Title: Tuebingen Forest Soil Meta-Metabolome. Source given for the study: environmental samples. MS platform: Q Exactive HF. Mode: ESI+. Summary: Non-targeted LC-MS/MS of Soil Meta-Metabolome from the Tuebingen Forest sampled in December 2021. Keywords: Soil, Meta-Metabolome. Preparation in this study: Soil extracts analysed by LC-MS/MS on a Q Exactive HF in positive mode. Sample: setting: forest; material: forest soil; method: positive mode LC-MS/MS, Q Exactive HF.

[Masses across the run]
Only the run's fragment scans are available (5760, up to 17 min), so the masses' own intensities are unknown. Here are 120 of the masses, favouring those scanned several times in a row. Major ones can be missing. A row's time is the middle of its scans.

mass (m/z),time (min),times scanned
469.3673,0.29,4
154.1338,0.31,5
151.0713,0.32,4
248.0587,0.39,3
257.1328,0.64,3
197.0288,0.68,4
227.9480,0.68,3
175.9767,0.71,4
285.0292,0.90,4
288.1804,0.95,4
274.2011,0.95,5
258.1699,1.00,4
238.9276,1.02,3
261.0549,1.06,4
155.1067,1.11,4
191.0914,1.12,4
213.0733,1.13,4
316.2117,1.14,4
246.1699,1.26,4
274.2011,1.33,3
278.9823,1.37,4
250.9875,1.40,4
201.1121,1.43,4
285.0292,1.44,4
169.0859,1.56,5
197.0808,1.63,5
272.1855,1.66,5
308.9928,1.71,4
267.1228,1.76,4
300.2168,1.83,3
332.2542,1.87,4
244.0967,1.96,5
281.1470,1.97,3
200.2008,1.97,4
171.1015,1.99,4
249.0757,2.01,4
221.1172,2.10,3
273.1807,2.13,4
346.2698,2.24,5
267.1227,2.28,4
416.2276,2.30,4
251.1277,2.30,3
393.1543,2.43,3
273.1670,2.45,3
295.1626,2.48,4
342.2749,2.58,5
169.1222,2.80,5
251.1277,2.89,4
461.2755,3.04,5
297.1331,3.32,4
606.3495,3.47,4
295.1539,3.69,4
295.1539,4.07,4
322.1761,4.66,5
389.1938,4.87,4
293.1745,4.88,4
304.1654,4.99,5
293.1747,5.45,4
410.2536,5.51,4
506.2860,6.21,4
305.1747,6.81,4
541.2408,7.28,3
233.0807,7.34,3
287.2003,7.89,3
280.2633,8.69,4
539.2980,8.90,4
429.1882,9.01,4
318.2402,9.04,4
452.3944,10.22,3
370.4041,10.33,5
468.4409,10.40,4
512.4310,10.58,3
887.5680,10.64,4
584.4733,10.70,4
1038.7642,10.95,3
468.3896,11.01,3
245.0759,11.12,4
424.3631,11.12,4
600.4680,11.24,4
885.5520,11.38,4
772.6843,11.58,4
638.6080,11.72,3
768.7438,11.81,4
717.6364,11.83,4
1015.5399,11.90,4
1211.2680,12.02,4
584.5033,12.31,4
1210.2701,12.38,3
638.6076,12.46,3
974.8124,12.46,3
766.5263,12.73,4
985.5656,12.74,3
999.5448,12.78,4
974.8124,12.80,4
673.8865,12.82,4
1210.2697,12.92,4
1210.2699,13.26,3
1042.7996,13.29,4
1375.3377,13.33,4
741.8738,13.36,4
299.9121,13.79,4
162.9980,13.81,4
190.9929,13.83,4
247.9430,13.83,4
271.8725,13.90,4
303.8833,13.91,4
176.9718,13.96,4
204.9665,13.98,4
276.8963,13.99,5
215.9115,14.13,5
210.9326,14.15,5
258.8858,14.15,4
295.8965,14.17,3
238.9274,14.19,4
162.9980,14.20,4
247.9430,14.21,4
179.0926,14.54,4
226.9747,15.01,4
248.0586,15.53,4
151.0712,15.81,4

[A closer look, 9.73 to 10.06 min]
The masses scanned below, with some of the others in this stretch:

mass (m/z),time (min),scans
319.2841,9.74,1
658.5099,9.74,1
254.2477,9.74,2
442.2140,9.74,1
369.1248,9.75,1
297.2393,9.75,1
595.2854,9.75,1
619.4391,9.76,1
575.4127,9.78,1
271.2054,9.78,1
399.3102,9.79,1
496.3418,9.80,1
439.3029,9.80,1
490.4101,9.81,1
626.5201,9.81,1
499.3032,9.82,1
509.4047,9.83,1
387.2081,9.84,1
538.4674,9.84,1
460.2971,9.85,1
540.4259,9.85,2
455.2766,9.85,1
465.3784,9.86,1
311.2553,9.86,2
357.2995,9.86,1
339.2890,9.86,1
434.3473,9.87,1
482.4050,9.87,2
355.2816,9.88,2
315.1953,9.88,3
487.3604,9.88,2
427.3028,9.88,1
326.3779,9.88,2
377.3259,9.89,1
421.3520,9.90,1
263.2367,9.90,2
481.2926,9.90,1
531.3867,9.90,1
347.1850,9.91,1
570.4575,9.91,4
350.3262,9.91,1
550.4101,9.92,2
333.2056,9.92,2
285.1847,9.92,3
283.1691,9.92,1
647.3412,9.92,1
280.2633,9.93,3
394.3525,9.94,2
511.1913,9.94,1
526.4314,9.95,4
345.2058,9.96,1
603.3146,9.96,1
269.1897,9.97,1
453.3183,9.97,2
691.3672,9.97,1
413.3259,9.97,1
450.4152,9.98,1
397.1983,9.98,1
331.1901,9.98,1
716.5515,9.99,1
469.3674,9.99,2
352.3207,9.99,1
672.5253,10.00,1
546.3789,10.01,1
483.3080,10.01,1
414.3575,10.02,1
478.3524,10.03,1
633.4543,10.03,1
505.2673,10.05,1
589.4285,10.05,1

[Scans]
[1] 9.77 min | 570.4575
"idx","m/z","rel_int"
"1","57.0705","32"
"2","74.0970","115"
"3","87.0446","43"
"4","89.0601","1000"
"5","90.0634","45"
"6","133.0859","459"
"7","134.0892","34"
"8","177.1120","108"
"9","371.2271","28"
Ion C29H64NO9+, likely [M+NH4]+ of C29H60O9; structure open. Class: Organooxygen compounds.
Chance of each structure for C29H60O9 [M+NH4]+:
CCCCCCCCCCCC(C)OCCOCCOCCOCCOCCOCCOCCOCCO: 0.26
CCCCCCCCCCCCCOCCOCCOCCOCCOCCOCCOCCOCCO: 0.14
CCCCCCCCCCC(CC)OCCOCCOCCOCCOCCOCCOCCOCCO (in silico): 0.04
CCCCCCC(CCCCCC)OCCOCCOCCOCCOCCOCCOCCOCCO (in silico): 0.03
not listed: 0.53

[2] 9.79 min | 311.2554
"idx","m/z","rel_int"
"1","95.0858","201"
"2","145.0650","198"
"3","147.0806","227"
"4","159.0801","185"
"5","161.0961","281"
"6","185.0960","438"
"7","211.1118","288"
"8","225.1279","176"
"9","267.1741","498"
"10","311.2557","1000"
Composition C17H36NaO3+; not identified further. This ion alone may not settle the call.

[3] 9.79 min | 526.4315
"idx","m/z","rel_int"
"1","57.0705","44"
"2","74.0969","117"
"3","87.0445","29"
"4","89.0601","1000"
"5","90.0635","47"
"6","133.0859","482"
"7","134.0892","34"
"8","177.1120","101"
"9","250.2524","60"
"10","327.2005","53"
Ion C27H60NO8+, likely [M+NH4]+ of C27H56O8; structure open.
Chance of each structure for C27H56O8 [M+NH4]+:
CCCCCCCCCCCCCOCCOCCOCCOCCOCCOCCOCCO: 0.19
CCCCCCCCCCCC(C)OCCOCCOCCOCCOCCOCCOCCO (in silico): 0.10
not listed: 0.71

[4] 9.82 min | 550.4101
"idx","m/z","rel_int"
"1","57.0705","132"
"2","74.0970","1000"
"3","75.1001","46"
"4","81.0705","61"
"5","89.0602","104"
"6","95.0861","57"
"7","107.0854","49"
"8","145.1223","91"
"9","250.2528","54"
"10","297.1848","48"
Tentative composition C32H56NO6+.

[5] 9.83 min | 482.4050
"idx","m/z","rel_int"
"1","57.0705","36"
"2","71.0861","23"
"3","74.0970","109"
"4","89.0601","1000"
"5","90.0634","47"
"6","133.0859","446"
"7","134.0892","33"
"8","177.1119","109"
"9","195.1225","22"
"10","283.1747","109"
Ion C25H56NO7+, likely [M+NH4]+ of C25H52O7; structure open. Class: Organooxygen compounds.
Chance of each structure for C25H52O7 [M+NH4]+:
CCCCCCCCCCCCCOCCOCCOCCOCCOCCOCCO: 0.21
CCCCCCCCCCCC(C)OCCOCCOCCOCCOCCOCCO (in silico): 0.12
CC(C)CCCCCCCCCCOCCOCCOCCOCCOCCOCCO: 0.03
not listed: 0.64

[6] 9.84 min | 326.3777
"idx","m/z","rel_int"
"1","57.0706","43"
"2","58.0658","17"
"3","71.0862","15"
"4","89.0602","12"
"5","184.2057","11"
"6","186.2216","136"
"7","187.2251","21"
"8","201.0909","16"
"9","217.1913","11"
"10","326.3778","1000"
Didecyl-dimethylammonium, CCCCCCCCCC[N+](C)(C)CCCCCCCCCC or a close isomer (C22H48N, [M]+).

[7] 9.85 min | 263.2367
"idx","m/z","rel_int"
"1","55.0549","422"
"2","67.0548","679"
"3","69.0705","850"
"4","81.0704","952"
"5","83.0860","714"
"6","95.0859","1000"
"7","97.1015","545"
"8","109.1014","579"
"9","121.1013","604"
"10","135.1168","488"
Composition C18H31O+; not identified further.

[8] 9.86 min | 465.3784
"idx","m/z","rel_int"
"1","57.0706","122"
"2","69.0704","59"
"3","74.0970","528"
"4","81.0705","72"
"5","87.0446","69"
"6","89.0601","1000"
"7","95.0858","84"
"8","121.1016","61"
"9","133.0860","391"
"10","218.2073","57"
Ion C25H53O7+, likely [M+H]+ of C25H52O7; structure open.
Chance of each structure for C25H52O7 [M+H]+:
CCCCCCCCCCCCCOCCOCCOCCOCCOCCOCCO: 0.28
not listed: 0.72

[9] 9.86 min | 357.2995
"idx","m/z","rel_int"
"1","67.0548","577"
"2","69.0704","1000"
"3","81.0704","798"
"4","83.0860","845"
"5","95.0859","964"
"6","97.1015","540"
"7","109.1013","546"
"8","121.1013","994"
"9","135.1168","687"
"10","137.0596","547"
[M+H]+ of MG 18:1, C21H40O4.

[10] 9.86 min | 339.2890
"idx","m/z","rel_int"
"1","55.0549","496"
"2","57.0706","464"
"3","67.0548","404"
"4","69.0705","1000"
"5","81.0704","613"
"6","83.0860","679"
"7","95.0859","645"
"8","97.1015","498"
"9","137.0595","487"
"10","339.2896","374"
Elutes with scan 9, and together they fit one molecule, C21H40O4, as [M+H]+ there and [M+H-H2O]+ here. The ion is then C21H39O3+.

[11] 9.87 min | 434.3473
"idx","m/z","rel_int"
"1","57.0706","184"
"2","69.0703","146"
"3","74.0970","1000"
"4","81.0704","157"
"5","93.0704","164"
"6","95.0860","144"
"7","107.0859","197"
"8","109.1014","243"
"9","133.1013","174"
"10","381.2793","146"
Tentative composition C23H48NO6+.

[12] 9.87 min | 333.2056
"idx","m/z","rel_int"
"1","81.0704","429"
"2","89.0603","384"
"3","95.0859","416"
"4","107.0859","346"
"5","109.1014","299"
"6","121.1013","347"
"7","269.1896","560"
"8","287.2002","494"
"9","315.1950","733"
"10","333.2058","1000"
Mass differences fit H2O to 315.1950, CH2O2 to 287.2002, CH2O2 + H2O to 269.1896. Ion C20H29O4+, likely [M+H]+ of C20H28O4; structure open.
Chance of each structure for C20H28O4 [M+H]+:
C=C1C(=O)C23CCC4C(C)(C(=O)O)CCCC4(C)C2CCC1(O)C3: 0.06
CC(C)(O)c1ccc2c(c1)C(O)CC1C(C)(C(=O)O)CCCC21C: 0.06
9-Hydroxy-15-oxokaur-16-en-19-oic acid, C=C1C(=O)C23CCC4C(C)(C(=O)O)CCCC4(C)C2(O)CCC1C3: 0.06
C=C1C(=O)C23CCC4C(C)(C(=O)O)CCCC4(C)C2C(O)CC1C3: 0.04
CC1(C(=O)O)CCCC2(C)C3CCC4(O)CC3(C=C4C=O)CCC12: 0.03
not listed: 0.75

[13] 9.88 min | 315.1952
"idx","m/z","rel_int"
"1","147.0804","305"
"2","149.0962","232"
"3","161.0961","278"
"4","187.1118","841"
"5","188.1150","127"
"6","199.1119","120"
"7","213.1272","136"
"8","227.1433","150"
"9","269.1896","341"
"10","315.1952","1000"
Mass differences fit CH2O2 to 269.1896. Tentatively CC(C)c1ccc2c(c1)C(=O)CC1C(C)(C(=O)O)CCCC21C or a related isomer (C20H26O3, [M+H]+). Class: Prenol lipids.
Chance of each structure for C20H26O3 [M+H]+:
CC(C)c1ccc2c(c1)C(=O)CC1C(C)(C(=O)O)CCCC21C: 0.31
CC(C)c1ccc2c(c1)C(=O)CC1C(C)(OC=O)CCCC21C: 0.08
12-Oxograndiflorenic acid, C=C1CC23CCC4C(C)(C(=O)O)CCCC4(C)C2=CC(=O)C1C3: 0.06
CC(C)c1ccc2c(c1)CC(=O)C1C(C)(C(=O)O)CCCC21C: 0.05
CC(C)c1ccc2c(c1)C(=O)CC1(C)C(C(=O)O)CCCC21C: 0.04
not listed: 0.46

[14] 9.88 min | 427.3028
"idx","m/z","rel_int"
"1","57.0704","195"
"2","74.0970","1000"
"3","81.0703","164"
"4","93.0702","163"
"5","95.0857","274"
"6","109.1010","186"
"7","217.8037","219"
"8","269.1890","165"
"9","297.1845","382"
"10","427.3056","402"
Low-mass fragments fit 109.1010 C8H13+, 95.0857 C7H11+, 81.0703 C6H9+, 74.0970 C4H12N+, 57.0704 C4H9+.

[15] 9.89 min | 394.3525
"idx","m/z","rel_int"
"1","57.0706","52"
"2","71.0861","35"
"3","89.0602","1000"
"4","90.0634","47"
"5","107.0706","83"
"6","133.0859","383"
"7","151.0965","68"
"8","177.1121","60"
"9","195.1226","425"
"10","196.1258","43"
Ion C21H48NO5+, likely [M+NH4]+ of C21H44O5; structure open. Class: Organooxygen compounds.
Chance of each structure for C21H44O5 [M+NH4]+:
2-[2-[2-(2-tridecoxyethoxy)ethoxy]ethoxy]ethanol, CCCCCCCCCCCCCOCCOCCOCCOCCO: 0.13
2-[2-[2-(2-tridecan-7-yloxyethoxy)ethoxy]ethoxy]ethanol, CCCCCCC(CCCCCC)OCCOCCOCCOCCO: 0.06
CCCCCCCCCCCC(C)OCCOCCOCCOCCO (in silico): 0.04
not listed: 0.77

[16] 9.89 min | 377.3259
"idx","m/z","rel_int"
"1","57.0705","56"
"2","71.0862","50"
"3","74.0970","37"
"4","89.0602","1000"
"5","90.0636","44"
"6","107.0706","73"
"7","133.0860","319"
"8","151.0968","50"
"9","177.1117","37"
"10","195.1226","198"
Elutes with scan 15, and together they fit one molecule, C21H44O5, as [M+NH4]+ there and [M+H]+ here. Tentatively 2-[2-[2-(2-tridecoxyethoxy)ethoxy]ethoxy]ethanol, CCCCCCCCCCCCCOCCOCCOCCOCCO or a related isomer (C21H44O5, [M+H]+). Class: Organooxygen compounds.

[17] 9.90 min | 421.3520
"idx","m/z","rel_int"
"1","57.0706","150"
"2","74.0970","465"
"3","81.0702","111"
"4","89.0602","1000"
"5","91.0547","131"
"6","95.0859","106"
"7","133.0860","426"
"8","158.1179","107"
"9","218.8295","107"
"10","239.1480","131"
Ion C23H49O6+, likely [M+H]+ of C23H48O6; structure open. A better scan would help confirm this.
Chance of each structure for C23H48O6 [M+H]+:
2-[2-[2-[2-(2-tridecoxyethoxy)ethoxy]ethoxy]ethoxy]ethanol, CCCCCCCCCCCCCOCCOCCOCCOCCOCCO: 0.43
not listed: 0.57

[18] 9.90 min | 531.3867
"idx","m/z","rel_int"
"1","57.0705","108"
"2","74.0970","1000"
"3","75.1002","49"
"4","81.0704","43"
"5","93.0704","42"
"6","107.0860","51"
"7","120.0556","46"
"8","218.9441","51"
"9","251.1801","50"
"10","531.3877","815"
Tentative composition C32H52NO5+. What was isolated is the M+1 isotope of that ion.

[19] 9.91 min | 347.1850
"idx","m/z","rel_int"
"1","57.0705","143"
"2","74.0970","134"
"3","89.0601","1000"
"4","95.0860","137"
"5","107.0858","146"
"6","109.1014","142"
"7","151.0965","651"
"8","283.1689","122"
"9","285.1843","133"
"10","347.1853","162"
Ion C20H27O5+, likely [M+H]+ of C20H26O5; structure open.

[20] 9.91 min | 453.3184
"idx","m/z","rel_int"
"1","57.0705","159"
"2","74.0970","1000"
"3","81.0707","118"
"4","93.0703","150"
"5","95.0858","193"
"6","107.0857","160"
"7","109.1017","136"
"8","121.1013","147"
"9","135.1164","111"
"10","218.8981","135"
Low-mass fragments fit 107.0857 C8H11+, 95.0858 C7H11+, 93.0703 C7H9+, 74.0970 C4H12N+, 57.0705 C4H9+.

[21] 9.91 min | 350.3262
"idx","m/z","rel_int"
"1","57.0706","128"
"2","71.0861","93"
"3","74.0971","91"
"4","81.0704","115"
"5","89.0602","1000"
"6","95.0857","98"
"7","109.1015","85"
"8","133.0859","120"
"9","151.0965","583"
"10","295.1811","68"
Tentatively 2-[2-(2-tridecoxyethoxy)ethoxy]ethanol, CCCCCCCCCCCCCOCCOCCOCCO or a related isomer (C19H40O4, [M+NH4]+). A better scan would help confirm this.
Chance of each structure for C19H40O4 [M+NH4]+:
2-[2-(2-tridecoxyethoxy)ethoxy]ethanol, CCCCCCCCCCCCCOCCOCCOCCO: 0.31
2-[2-(2-tridecan-2-yloxyethoxy)ethoxy]ethanol, CCCCCCCCCCCC(C)OCCOCCOCCO: 0.04
2-[2-[2-(11-methyldodecoxy)ethoxy]ethoxy]ethanol, CC(C)CCCCCCCCCCOCCOCCOCCO: 0.03
not listed: 0.62

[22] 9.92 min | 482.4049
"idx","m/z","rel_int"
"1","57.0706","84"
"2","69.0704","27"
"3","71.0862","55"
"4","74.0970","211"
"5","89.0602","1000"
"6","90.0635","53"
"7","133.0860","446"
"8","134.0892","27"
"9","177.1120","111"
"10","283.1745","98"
Composition C25H56NO7+; not identified further. Class: Organooxygen compounds.

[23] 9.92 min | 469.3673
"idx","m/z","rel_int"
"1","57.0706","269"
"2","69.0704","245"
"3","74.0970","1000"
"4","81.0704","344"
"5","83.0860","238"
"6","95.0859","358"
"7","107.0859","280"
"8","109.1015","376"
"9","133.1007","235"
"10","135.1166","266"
Composition C31H49O3+; not identified further.

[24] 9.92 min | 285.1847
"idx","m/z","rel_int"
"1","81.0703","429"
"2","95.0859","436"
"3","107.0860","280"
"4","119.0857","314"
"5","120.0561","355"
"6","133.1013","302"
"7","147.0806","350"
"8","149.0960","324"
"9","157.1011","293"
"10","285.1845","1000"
Composition C19H25O2+; not identified further.

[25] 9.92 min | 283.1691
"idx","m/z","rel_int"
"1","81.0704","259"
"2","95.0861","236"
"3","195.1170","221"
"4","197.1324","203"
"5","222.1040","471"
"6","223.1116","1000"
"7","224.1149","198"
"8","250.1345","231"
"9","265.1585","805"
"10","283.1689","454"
Composition C19H23O2+; not identified further.

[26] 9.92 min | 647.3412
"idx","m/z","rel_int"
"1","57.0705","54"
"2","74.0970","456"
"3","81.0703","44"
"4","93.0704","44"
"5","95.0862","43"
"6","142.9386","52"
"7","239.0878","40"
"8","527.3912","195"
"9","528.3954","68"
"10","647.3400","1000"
Low-mass fragments fit 95.0862 C7H11+, 93.0704 C7H9+, 81.0703 C6H9+, 74.0970 C4H12N+, 57.0705 C4H9+.

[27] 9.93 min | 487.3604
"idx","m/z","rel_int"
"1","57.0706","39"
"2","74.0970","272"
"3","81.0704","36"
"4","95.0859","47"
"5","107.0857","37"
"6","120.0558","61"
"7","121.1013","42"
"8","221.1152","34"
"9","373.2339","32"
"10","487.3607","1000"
Composition C25H52NaO7+; not identified further. This ion alone may not settle the call.

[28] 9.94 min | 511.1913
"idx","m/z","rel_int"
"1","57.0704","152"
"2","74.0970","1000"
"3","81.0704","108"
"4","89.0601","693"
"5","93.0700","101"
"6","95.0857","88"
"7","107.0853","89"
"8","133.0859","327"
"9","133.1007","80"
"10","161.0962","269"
Low-mass fragments fit 93.0700 C7H9+, 89.0601 C4H9O2+, 81.0704 C6H9+, 74.0970 C4H12N+, 57.0704 C4H9+. Often a marker: 89.0601 (polyethylene glycol unit); isomers are possible. Formula candidates: C23H31N2O11+, score 0.20.

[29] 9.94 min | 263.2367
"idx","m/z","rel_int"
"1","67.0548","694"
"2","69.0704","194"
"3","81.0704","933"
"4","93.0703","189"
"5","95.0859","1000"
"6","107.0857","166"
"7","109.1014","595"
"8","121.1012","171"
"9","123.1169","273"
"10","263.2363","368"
Composition C18H31O+; not identified further. Class: Fatty Acyls.

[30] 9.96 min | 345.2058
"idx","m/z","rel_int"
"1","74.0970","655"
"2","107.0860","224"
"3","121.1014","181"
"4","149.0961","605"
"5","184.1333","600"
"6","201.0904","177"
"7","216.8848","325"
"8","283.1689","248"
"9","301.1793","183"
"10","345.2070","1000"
Composition C21H29O4+; not identified further.

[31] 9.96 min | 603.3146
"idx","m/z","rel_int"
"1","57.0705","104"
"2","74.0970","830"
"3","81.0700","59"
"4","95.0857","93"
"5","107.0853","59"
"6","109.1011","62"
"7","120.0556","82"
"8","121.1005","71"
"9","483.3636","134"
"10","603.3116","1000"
Tentative composition C29H43N6O8+. This spectrum alone may not be enough to confirm it.
Chance of each structure for C29H42N6O8 [M+H]+:
CC(C)C(N)C(=O)N1CCCC1C(=O)NC(Cc1ccc(O)cc1)C(=O)N1CCCC1C(=O)NC(CCC(N)=O)C(=O)O: 0.22
not listed: 0.78

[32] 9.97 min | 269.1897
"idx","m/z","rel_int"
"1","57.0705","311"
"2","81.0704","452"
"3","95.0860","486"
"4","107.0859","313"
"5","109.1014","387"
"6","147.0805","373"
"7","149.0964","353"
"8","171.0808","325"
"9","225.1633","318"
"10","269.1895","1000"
Composition C19H25O+; not identified further.

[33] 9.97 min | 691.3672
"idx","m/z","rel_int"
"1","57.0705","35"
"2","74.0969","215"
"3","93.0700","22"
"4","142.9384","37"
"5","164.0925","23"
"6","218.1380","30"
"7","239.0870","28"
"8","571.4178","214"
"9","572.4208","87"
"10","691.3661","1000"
Low-mass fragments fit 164.0925 C6H14NO4+, 93.0700 C7H9+, 74.0969 C4H12N+, 57.0705 C4H9+.

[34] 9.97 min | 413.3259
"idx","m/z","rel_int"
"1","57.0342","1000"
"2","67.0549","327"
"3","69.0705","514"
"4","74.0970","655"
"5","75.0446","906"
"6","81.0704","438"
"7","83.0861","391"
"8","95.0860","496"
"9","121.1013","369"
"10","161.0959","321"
Composition C24H45O5+; not identified further.

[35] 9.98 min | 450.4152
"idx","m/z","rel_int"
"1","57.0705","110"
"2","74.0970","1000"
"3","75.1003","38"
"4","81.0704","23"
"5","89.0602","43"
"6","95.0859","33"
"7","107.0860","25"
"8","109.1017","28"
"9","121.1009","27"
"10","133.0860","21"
Low-mass fragments fit 74.0970 C4H12N+, 57.0705 C4H9+.

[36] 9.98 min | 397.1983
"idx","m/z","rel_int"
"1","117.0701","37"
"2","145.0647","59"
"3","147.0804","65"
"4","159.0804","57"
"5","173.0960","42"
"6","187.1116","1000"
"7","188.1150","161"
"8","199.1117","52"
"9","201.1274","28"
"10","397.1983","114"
Tentative composition C22H30NaO5+.

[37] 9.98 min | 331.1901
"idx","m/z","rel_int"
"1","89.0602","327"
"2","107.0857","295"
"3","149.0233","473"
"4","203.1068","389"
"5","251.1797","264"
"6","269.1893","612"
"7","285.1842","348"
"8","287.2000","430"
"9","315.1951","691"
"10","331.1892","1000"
Mass differences fit CO2 to 287.2000, CH2O2 to 285.1842. Ion C20H27O4+, likely [M+H]+ of C20H26O4; structure open.

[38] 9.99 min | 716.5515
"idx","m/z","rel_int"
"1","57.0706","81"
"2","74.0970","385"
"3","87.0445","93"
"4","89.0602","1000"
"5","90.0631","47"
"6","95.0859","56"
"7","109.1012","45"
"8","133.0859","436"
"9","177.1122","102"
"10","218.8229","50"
Composition C36H78NO12+; not identified further. Class: Organooxygen compounds.

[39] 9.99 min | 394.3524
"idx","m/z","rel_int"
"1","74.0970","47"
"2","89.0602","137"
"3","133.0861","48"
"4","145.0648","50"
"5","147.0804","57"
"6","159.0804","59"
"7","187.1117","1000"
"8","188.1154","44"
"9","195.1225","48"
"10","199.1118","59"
Appears at about the same time as scan 16, and together they fit one molecule, C21H44O5, as [M+H]+ there and [M+NH4]+ here. That would make the ion C21H48NO5+.

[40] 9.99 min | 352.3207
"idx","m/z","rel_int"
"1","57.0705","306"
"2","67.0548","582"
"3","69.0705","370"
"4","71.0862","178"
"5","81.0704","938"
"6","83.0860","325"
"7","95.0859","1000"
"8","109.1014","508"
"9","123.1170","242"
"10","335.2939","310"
Ion C22H42NO2+, likely [M+NH4]+ of C22H38O2; structure open. Class: Fatty Acyls.

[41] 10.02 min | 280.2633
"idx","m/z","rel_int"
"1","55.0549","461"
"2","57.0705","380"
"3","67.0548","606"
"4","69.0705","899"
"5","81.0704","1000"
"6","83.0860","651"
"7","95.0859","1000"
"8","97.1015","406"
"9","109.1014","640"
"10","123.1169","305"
Tentatively the lipid FA 18:2 amide (C18H33NO, [M+H]+).

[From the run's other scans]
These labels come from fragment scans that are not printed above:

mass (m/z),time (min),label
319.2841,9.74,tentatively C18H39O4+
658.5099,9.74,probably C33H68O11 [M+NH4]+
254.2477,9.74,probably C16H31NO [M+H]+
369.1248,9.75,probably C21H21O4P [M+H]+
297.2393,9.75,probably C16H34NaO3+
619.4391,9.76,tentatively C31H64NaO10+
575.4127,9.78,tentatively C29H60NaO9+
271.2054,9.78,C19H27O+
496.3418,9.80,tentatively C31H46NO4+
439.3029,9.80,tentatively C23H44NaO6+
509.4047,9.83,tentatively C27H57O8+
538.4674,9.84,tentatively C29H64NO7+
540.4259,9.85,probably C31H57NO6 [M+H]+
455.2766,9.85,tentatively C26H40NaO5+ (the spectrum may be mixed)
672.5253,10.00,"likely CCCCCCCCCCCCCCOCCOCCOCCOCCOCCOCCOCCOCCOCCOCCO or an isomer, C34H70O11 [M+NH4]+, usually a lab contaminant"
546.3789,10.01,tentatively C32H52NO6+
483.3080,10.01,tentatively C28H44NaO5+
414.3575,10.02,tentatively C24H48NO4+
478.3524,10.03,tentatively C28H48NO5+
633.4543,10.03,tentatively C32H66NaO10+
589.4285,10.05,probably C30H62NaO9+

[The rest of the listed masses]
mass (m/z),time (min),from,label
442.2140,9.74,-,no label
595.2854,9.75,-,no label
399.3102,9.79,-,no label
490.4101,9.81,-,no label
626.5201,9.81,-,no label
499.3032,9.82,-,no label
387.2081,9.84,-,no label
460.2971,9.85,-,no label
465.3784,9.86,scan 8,probably C25H52O7 [M+H]+
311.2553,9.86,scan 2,probably C17H36NaO3+
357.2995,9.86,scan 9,"MG 18:1, C21H40O4 [M+H]+"
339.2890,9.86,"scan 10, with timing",probably [M+H-H2O]+ of the molecule that gives 357.2995 (MG 18:1)
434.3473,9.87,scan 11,tentatively C23H48NO6+
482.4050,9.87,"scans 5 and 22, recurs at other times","probably C25H52O7 [M+NH4]+ (perhaps background, or a peak's tail)"
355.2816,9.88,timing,"probably [M+Na]+ of the molecule that gives 350.3262 (tentatively 2-[2-(2-tridecoxyethoxy)ethoxy]ethanol or an isomer), usually a lab contaminant"
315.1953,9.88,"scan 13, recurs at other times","tentatively CC(C)c1ccc2c(c1)C(=O)CC1C(C)(C(=O)O)CCCC21C or an isomer, C20H26O3 [M+H]+ (perhaps background, or a peak's tail)"
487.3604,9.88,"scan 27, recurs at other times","probably C25H52NaO7+ (perhaps background, or a peak's tail)"
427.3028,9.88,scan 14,no label
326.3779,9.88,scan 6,"Didecyl-dimethylammonium or an isomer, C22H48N [M]+, usually a lab contaminant"
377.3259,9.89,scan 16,"tentatively 2-[2-[2-(2-tridecoxyethoxy)ethoxy]ethoxy]ethanol or an isomer, C21H44O5 [M+H]+, usually a lab contaminant"
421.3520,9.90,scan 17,probably C23H48O6 [M+H]+
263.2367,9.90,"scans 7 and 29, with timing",probably [M+H-NH3]+ of the molecule that gives 280.2633 (tentatively FA 18:2 amide)
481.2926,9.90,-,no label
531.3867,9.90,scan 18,perhaps an isotope peak of C32H52NO5+
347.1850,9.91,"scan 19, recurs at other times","probably C20H26O5 [M+H]+ (perhaps background, or a peak's tail)"
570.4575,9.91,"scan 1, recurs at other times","probably C29H60O9 [M+NH4]+ (perhaps background, or a peak's tail)"
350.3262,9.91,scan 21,"tentatively 2-[2-(2-tridecoxyethoxy)ethoxy]ethanol or an isomer, C19H40O4 [M+NH4]+, usually a lab contaminant"
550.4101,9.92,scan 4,tentatively C32H56NO6+
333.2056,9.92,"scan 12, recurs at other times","probably C20H28O4 [M+H]+ (perhaps background, or a peak's tail)"
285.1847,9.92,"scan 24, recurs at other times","C19H25O2+ (perhaps background, or a peak's tail)"
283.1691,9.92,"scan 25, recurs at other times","C19H23O2+ (perhaps background, or a peak's tail)"
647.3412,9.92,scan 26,no label
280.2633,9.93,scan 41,"tentatively FA 18:2 amide, C18H33NO [M+H]+"
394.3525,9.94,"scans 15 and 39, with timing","probably [M+NH4]+ of the molecule that gives 377.3259 (C21H44O5), usually a lab contaminant"
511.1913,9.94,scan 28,no label
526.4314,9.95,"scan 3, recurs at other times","probably C27H56O8 [M+NH4]+ (perhaps background, or a peak's tail)"
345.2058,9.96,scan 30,C21H29O4+
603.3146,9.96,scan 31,tentatively C29H43N6O8+
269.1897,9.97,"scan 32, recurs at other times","C19H25O+ (perhaps background, or a peak's tail)"
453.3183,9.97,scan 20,no label
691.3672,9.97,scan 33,no label
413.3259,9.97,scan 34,C24H45O5+
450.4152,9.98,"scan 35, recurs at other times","no label (perhaps background, or a peak's tail)"
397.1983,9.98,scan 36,tentatively C22H30NaO5+
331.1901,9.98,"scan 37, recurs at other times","probably C20H26O4 [M+H]+ (perhaps background, or a peak's tail)"
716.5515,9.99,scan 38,C36H78NO12+
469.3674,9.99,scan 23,C31H49O3+
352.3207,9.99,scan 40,probably C22H38O2 [M+NH4]+
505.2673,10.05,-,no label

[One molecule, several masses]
- At 9.86 min, 2 masses probably come from one molecule, MG 18:1 (C21H40O4): 357.2995 [M+H]+ and 339.2890 [M+H-H2O]+.
- At 9.89 min, 2 masses probably come from one molecule, tentatively 2-[2-[2-(2-tridecoxyethoxy)ethoxy]ethoxy]ethanol or an isomer (C21H44O5), usually a lab contaminant: 377.3259 [M+H]+ and 394.3525 [M+NH4]+.
- At 9.91 min, 2 masses probably come from one molecule, tentatively 2-[2-(2-tridecoxyethoxy)ethoxy]ethanol or an isomer (C19H40O4), usually a lab contaminant: 350.3262 [M+NH4]+ and 355.2816 [M+Na]+.
- At 9.93 min, 2 masses probably come from one molecule, tentatively FA 18:2 amide (C18H33NO): 280.2633 [M+H]+ and 263.2367 [M+H-NH3]+.